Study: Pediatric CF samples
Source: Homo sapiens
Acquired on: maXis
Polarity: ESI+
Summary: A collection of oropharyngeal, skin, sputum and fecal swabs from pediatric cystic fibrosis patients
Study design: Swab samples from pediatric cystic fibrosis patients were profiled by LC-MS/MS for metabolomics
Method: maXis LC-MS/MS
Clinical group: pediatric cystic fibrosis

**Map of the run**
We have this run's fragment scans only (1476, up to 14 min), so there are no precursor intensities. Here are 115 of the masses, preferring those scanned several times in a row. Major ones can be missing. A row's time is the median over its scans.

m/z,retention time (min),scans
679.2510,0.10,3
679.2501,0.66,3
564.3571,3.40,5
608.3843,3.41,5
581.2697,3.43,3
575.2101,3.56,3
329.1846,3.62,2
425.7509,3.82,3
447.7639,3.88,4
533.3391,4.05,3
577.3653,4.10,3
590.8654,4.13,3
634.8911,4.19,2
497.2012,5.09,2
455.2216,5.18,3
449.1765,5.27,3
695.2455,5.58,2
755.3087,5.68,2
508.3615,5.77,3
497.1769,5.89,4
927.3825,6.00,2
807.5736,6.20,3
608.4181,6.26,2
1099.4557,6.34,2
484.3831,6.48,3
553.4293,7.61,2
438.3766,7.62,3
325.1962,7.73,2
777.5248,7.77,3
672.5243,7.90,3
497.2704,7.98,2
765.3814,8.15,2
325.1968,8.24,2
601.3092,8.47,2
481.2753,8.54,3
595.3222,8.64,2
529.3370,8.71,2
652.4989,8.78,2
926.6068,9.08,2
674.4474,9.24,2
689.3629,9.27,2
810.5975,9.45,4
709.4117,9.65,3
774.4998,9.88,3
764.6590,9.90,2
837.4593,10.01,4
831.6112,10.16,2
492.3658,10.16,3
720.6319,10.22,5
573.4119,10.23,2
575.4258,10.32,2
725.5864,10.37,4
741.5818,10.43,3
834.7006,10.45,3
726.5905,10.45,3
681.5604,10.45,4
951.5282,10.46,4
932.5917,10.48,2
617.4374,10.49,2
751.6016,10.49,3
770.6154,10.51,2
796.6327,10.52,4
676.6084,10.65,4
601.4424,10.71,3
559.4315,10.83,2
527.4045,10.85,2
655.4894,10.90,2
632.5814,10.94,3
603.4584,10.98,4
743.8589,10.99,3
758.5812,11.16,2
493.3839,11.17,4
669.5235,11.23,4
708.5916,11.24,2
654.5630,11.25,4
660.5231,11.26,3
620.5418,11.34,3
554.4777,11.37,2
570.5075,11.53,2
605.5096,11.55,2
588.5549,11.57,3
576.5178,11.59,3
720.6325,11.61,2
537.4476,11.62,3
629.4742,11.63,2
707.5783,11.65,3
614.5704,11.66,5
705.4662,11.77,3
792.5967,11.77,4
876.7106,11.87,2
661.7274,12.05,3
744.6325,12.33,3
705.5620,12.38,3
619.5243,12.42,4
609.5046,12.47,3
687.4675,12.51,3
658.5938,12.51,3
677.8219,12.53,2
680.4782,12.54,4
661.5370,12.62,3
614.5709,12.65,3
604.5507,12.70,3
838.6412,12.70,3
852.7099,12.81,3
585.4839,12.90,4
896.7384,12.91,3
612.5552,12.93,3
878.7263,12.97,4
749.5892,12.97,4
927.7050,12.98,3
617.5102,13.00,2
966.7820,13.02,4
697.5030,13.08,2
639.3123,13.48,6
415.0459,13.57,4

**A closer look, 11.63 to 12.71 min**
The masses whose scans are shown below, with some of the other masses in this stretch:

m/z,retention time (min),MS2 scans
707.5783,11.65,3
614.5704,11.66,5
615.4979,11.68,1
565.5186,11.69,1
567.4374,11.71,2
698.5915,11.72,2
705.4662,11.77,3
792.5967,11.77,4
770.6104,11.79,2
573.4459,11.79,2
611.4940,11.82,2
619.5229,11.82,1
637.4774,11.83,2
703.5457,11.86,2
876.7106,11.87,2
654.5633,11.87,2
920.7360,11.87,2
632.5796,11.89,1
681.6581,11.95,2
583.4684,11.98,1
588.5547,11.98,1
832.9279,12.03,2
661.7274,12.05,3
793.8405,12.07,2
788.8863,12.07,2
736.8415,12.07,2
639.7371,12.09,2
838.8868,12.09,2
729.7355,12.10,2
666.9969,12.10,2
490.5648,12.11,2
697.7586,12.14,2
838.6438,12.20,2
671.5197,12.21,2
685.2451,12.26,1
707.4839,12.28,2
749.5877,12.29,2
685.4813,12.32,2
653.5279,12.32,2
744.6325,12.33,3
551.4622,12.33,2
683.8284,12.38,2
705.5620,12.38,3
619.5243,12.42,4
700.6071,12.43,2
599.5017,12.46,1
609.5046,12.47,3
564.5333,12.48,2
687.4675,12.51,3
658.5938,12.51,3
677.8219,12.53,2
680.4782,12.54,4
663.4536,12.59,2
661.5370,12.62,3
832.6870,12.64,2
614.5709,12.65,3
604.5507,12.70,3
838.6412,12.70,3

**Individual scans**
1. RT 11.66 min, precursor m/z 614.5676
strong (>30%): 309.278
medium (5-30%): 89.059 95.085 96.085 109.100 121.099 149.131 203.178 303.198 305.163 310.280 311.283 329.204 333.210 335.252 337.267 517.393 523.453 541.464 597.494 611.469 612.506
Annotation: Tentative composition C37H76NO5+. This scan alone may not settle the call. Estimated probability 0.82.
Fragment ions: 309.278 = C20H37O2+; 203.178 = C15H23+; 109.100 = C8H13+; 95.085 = C7H11+

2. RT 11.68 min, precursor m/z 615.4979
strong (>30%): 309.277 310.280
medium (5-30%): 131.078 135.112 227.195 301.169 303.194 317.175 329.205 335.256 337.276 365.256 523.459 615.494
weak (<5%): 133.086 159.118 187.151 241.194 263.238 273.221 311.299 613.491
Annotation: Ion C39H67O5+, likely [M+H]+ of C39H66O5; structure open. Estimated probability 0.76. Likely class: Glycerolipids.
Fragment ions: 335.256 = C21H35O3+; 317.175 = C19H25O4+; 309.277 = C20H37O2+; 303.194 = C19H27O3+; 273.221 = C19H29O+; 241.194 = C18H25+

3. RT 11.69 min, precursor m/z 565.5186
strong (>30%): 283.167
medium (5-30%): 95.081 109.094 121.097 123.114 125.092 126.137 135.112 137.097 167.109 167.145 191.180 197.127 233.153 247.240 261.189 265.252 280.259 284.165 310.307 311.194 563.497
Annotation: Tentative composition C36H69O4+.

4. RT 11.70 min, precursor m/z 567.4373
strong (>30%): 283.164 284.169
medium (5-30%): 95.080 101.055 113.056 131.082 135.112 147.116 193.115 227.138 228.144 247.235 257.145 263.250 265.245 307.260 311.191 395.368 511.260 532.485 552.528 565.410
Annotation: Tentative composition C37H59O4+. This scan alone may not settle the call. Much of the strong signal is not assigned to this ion.

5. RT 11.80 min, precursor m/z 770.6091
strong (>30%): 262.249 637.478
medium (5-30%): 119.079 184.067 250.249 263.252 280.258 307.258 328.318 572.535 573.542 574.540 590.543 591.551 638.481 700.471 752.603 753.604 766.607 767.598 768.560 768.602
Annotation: Tentative composition C44H84NO9+. Much of the strong signal is not assigned to this ion.

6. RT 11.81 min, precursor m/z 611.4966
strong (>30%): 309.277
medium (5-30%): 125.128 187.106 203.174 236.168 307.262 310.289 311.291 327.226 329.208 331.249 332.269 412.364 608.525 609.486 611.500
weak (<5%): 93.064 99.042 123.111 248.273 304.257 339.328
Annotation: Ion C38H68NaO4+, likely [M+Na]+ of C38H68O4; structure open. This scan alone may not settle the call. Estimated probability 0.71.
Chance of each structure for C38H68O4 [M+Na]+: 4% CCC=CCC=CCC=CCCCCCCCC(=O)OC(CCCCCC)CCCCCCCCCCCCC(=O)O; 4% CCC=CCC=CCC=CCCCCCCCC(=O)OC(CCCCCCCC)CCCCCCCCCCC(=O)O; 4% 5-[(9Z,12Z,15Z)-octadeca-9,12,15-trienoyl]oxyicosanoic acid, CCC=CCC=CCC=CCCCCCCCC(=O)OC(CCCCCCCCCCCCCCC)CCCC(=O)O; 3% CCC=CCC=CCC=CCCCCCCCC(=O)OC(CCCCCCCCCC)CCCCCCCCC(=O)O; 3% CCC=CCC=CCC=CCCCCCCCC(=O)OC(CCCCCCC)CCCCCCCCCCCC(=O)O; 82% none of these
Fragment ions: 611.500 = C38H68NaO4+ precursor; 329.208 = C19H30NaO3+; 307.262 = C20H35O2+; 99.042 = C3H8NaO2+

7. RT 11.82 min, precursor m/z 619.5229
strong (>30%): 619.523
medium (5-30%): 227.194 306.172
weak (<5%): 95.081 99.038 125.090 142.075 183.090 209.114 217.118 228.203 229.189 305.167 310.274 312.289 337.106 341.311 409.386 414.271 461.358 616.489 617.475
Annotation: Tentative composition C37H72NaO5+. Another ion of the same compound would help confirm this.

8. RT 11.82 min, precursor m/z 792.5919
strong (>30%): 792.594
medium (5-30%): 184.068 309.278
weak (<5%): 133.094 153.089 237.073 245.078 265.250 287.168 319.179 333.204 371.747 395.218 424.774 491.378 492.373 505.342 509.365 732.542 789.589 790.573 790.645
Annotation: The ion is C44H83NNaO9+. Another ion of the same compound would help confirm this.

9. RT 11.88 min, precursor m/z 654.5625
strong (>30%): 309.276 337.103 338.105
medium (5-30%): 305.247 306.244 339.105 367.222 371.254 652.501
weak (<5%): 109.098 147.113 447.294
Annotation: The ion is C37H77NNaO6+. Another ion of the same compound would help confirm this.

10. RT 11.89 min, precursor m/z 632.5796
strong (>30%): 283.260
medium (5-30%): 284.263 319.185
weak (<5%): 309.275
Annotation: The ion is C37H78NO6+. Much of the strong signal is not assigned to this ion.

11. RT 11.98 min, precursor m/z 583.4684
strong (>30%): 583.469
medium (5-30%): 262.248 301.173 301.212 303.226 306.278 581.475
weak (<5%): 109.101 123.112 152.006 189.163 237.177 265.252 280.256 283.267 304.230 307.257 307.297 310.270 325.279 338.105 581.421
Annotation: Tentative composition C38H63O4+. This scan alone may not settle the call.

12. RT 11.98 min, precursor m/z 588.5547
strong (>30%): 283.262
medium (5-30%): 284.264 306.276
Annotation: Ion C35H74NO5+, likely [M+NH4]+ of C35H70O5; structure open. This scan alone may not settle the call. Estimated probability 0.83.
Chance of each structure for C35H70O5 [M+NH4]+: 42% 2-[2-(2-tridecoxyethoxy)ethoxy]ethyl hexadecanoate, CCCCCCCCCCCCCCCC(=O)OCCOCCOCCOCCCCCCCCCCCCC; 58% none of these
Fragment ions: 283.262 = C18H35O2+

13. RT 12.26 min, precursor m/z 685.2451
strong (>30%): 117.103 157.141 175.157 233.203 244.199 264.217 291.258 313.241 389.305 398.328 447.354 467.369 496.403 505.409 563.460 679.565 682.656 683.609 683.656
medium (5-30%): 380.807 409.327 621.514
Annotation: No confident formula. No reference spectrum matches.

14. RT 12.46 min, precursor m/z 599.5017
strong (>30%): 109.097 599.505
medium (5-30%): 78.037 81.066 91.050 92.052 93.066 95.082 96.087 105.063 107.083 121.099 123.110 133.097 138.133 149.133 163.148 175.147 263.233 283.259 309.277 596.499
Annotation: Tentative composition C39H67O4+. Much of the strong signal is not assigned to this ion.

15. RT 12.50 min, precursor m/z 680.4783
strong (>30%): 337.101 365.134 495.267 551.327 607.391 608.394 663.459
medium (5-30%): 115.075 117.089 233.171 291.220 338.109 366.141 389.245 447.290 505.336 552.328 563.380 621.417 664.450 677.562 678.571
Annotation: Tentative composition C42H67NO4P+. This scan alone may not settle the call.

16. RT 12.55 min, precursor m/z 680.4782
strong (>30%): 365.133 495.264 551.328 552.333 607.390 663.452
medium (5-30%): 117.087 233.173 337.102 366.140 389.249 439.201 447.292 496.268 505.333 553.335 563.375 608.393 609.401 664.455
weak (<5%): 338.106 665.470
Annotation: [M+NH4]+ of C42H63O4P, probably Tris(2,4-di-tert-butylphenyl)phosphate, CC(C)(C)c1ccc(OP(=O)(Oc2ccc(C(C)(C)C)cc2C(C)(C)C)Oc2ccc(C(C)(C)C)cc2C(C)(C)C)c(C(C)(C)C)c1. Estimated probability 0.78. Likely class: Organic phosphoric acids and derivatives.
Chance of each structure for C42H63O4P [M+NH4]+: 78% Tris(2,4-di-tert-butylphenyl)phosphate, CC(C)(C)c1ccc(OP(=O)(Oc2ccc(C(C)(C)C)cc2C(C)(C)C)Oc2ccc(C(C)(C)C)cc2C(C)(C)C)c(C(C)(C)C)c1; 22% none of these
Fragment ions: 663.452 = C42H64O4P+ loss of NH3; 607.390 = C38H56O4P+ loss of C4H11N; 551.328 = C34H48O4P+; 495.264 = C30H40O4P+; 439.201 = C26H32O4P+

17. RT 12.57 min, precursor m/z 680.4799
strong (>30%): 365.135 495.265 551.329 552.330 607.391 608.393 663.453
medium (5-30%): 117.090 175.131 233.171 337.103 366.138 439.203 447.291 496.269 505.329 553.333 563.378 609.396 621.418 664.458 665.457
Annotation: [M+NH4]+ of C42H63O4P, probably Tris(2,4-di-tert-butylphenyl)phosphate, CC(C)(C)c1ccc(OP(=O)(Oc2ccc(C(C)(C)C)cc2C(C)(C)C)Oc2ccc(C(C)(C)C)cc2C(C)(C)C)c(C(C)(C)C)c1. Estimated probability 0.78. Likely class: Organic phosphoric acids and derivatives.
Chance of each structure for C42H63O4P [M+NH4]+: 78% Tris(2,4-di-tert-butylphenyl)phosphate, CC(C)(C)c1ccc(OP(=O)(Oc2ccc(C(C)(C)C)cc2C(C)(C)C)Oc2ccc(C(C)(C)C)cc2C(C)(C)C)c(C(C)(C)C)c1; 22% none of these
Fragment ions: 663.453 = C42H64O4P+ loss of NH3; 607.391 = C38H56O4P+ loss of C4H11N; 551.329 = C34H48O4P+; 495.265 = C30H40O4P+; 439.203 = C26H32O4P+

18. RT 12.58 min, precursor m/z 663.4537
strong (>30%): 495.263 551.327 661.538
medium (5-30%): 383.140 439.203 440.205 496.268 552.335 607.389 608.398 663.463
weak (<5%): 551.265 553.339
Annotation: Comes out with scan 16, and together they fit one molecule, C42H63O4P, as [M+NH4]+ there and [M+H]+ here. So this ion is probably C42H64O4P+.
Fragment ions: 608.398 = C38H57O4P+•; 607.389 = C38H56O4P+ loss of C4H8; 551.327 = C34H48O4P+; 495.263 = C30H40O4P+; 439.203 = C26H32O4P+; 383.140 = C22H24O4P+

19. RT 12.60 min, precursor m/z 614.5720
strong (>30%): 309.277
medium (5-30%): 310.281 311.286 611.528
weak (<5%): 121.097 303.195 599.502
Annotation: Ion C37H76NO5+, likely [M+NH4]+ of C37H72O5; structure open. Estimated probability 0.77.
Fragment ions: 309.277 = C20H37O2+

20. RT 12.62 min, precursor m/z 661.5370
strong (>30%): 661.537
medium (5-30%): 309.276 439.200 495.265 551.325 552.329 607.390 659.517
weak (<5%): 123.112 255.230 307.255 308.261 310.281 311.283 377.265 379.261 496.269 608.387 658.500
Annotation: Tentative composition C39H74NaO6+. Another ion of the same compound would help confirm this.

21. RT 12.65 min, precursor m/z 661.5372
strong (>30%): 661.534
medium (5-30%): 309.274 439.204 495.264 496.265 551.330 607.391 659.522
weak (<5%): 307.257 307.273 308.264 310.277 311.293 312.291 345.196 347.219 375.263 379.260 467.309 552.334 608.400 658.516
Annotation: Tentative composition C39H74NaO6+. Another ion of the same compound would help confirm this.

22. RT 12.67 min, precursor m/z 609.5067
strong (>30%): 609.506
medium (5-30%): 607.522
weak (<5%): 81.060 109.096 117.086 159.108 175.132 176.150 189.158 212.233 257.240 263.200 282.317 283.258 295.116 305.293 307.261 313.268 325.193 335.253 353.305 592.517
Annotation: Tentative composition C37H69O6+. This scan alone may not settle the call.

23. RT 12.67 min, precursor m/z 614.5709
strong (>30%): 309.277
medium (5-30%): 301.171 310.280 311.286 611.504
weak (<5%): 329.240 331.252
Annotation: Ion C37H76NO5+, likely [M+NH4]+ of C37H72O5; structure open. Estimated probability 0.78.
Fragment ions: 309.277 = C20H37O2+

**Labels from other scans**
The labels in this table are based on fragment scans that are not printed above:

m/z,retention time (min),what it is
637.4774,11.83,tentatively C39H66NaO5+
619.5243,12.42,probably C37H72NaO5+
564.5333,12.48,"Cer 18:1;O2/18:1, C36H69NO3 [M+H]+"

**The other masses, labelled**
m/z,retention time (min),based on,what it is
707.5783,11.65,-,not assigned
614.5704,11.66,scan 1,tentatively C37H76NO5+
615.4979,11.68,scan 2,probably C39H66O5 [M+H]+
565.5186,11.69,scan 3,tentatively C36H69O4+
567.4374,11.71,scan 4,tentatively C37H59O4+ (the spectrum may be mixed)
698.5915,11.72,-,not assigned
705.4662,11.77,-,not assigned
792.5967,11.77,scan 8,probably C44H83NNaO9+
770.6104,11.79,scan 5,tentatively C44H84NO9+ (the spectrum may be mixed)
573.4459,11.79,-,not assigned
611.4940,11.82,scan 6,probably C38H68O4 [M+Na]+
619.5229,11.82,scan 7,tentatively C37H72NaO5+
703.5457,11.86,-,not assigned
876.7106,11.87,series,"probably a PEG-type polymer or detergent, in a series 44.026 Da apart in neutral mass"
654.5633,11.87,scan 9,probably C37H77NNaO6+
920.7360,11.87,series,"probably a PEG-type polymer or detergent, in a series 44.026 Da apart in neutral mass"
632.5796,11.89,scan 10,"probably C37H78NO6+ (the spectrum may be mixed), in a PEG-type series, so probably a contaminant"
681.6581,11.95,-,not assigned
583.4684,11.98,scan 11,tentatively C38H63O4+
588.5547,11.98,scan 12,"probably C35H70O5 [M+NH4]+, in a PEG-type series, so probably a contaminant"
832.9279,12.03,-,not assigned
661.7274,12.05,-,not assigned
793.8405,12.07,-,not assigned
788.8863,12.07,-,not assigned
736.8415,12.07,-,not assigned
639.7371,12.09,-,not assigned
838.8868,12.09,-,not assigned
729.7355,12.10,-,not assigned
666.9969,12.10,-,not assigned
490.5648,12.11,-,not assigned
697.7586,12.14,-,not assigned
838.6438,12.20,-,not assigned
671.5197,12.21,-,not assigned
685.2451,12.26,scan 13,not assigned
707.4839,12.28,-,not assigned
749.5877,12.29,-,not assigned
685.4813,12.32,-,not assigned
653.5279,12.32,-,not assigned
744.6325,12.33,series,"probably a PEG-type polymer or detergent, in a series 44.026 Da apart in neutral mass"
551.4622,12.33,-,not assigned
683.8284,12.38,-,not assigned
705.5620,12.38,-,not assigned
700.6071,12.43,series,"probably a PEG-type polymer or detergent, in a series 44.026 Da apart in neutral mass"
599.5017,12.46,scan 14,tentatively C39H67O4+ (the spectrum may be mixed)
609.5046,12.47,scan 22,tentatively C37H69O6+
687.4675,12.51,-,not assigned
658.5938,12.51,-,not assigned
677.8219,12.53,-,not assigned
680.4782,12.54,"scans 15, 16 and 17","likely Tris(2,4-di-tert-butylphenyl)phosphate, C42H63O4P [M+NH4]+, usually a lab contaminant"
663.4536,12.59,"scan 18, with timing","probably [M+H]+ of the molecule that gives 680.4782 (likely Tris(2,4-di-tert-butylphenyl)phosphate), usually a lab contaminant"
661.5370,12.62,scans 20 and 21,tentatively C39H74NaO6+
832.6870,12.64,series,"probably a PEG-type polymer or detergent, in a series 44.026 Da apart in neutral mass"
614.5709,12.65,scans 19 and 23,probably C37H72O5 [M+NH4]+
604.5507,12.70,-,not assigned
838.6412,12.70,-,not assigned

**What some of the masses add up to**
- At 12.54 min, 2 masses probably come from one molecule, likely Tris(2,4-di-tert-butylphenyl)phosphate (C42H63O4P), usually a lab contaminant: 680.4782 [M+NH4]+ and 663.4536 [M+H]+.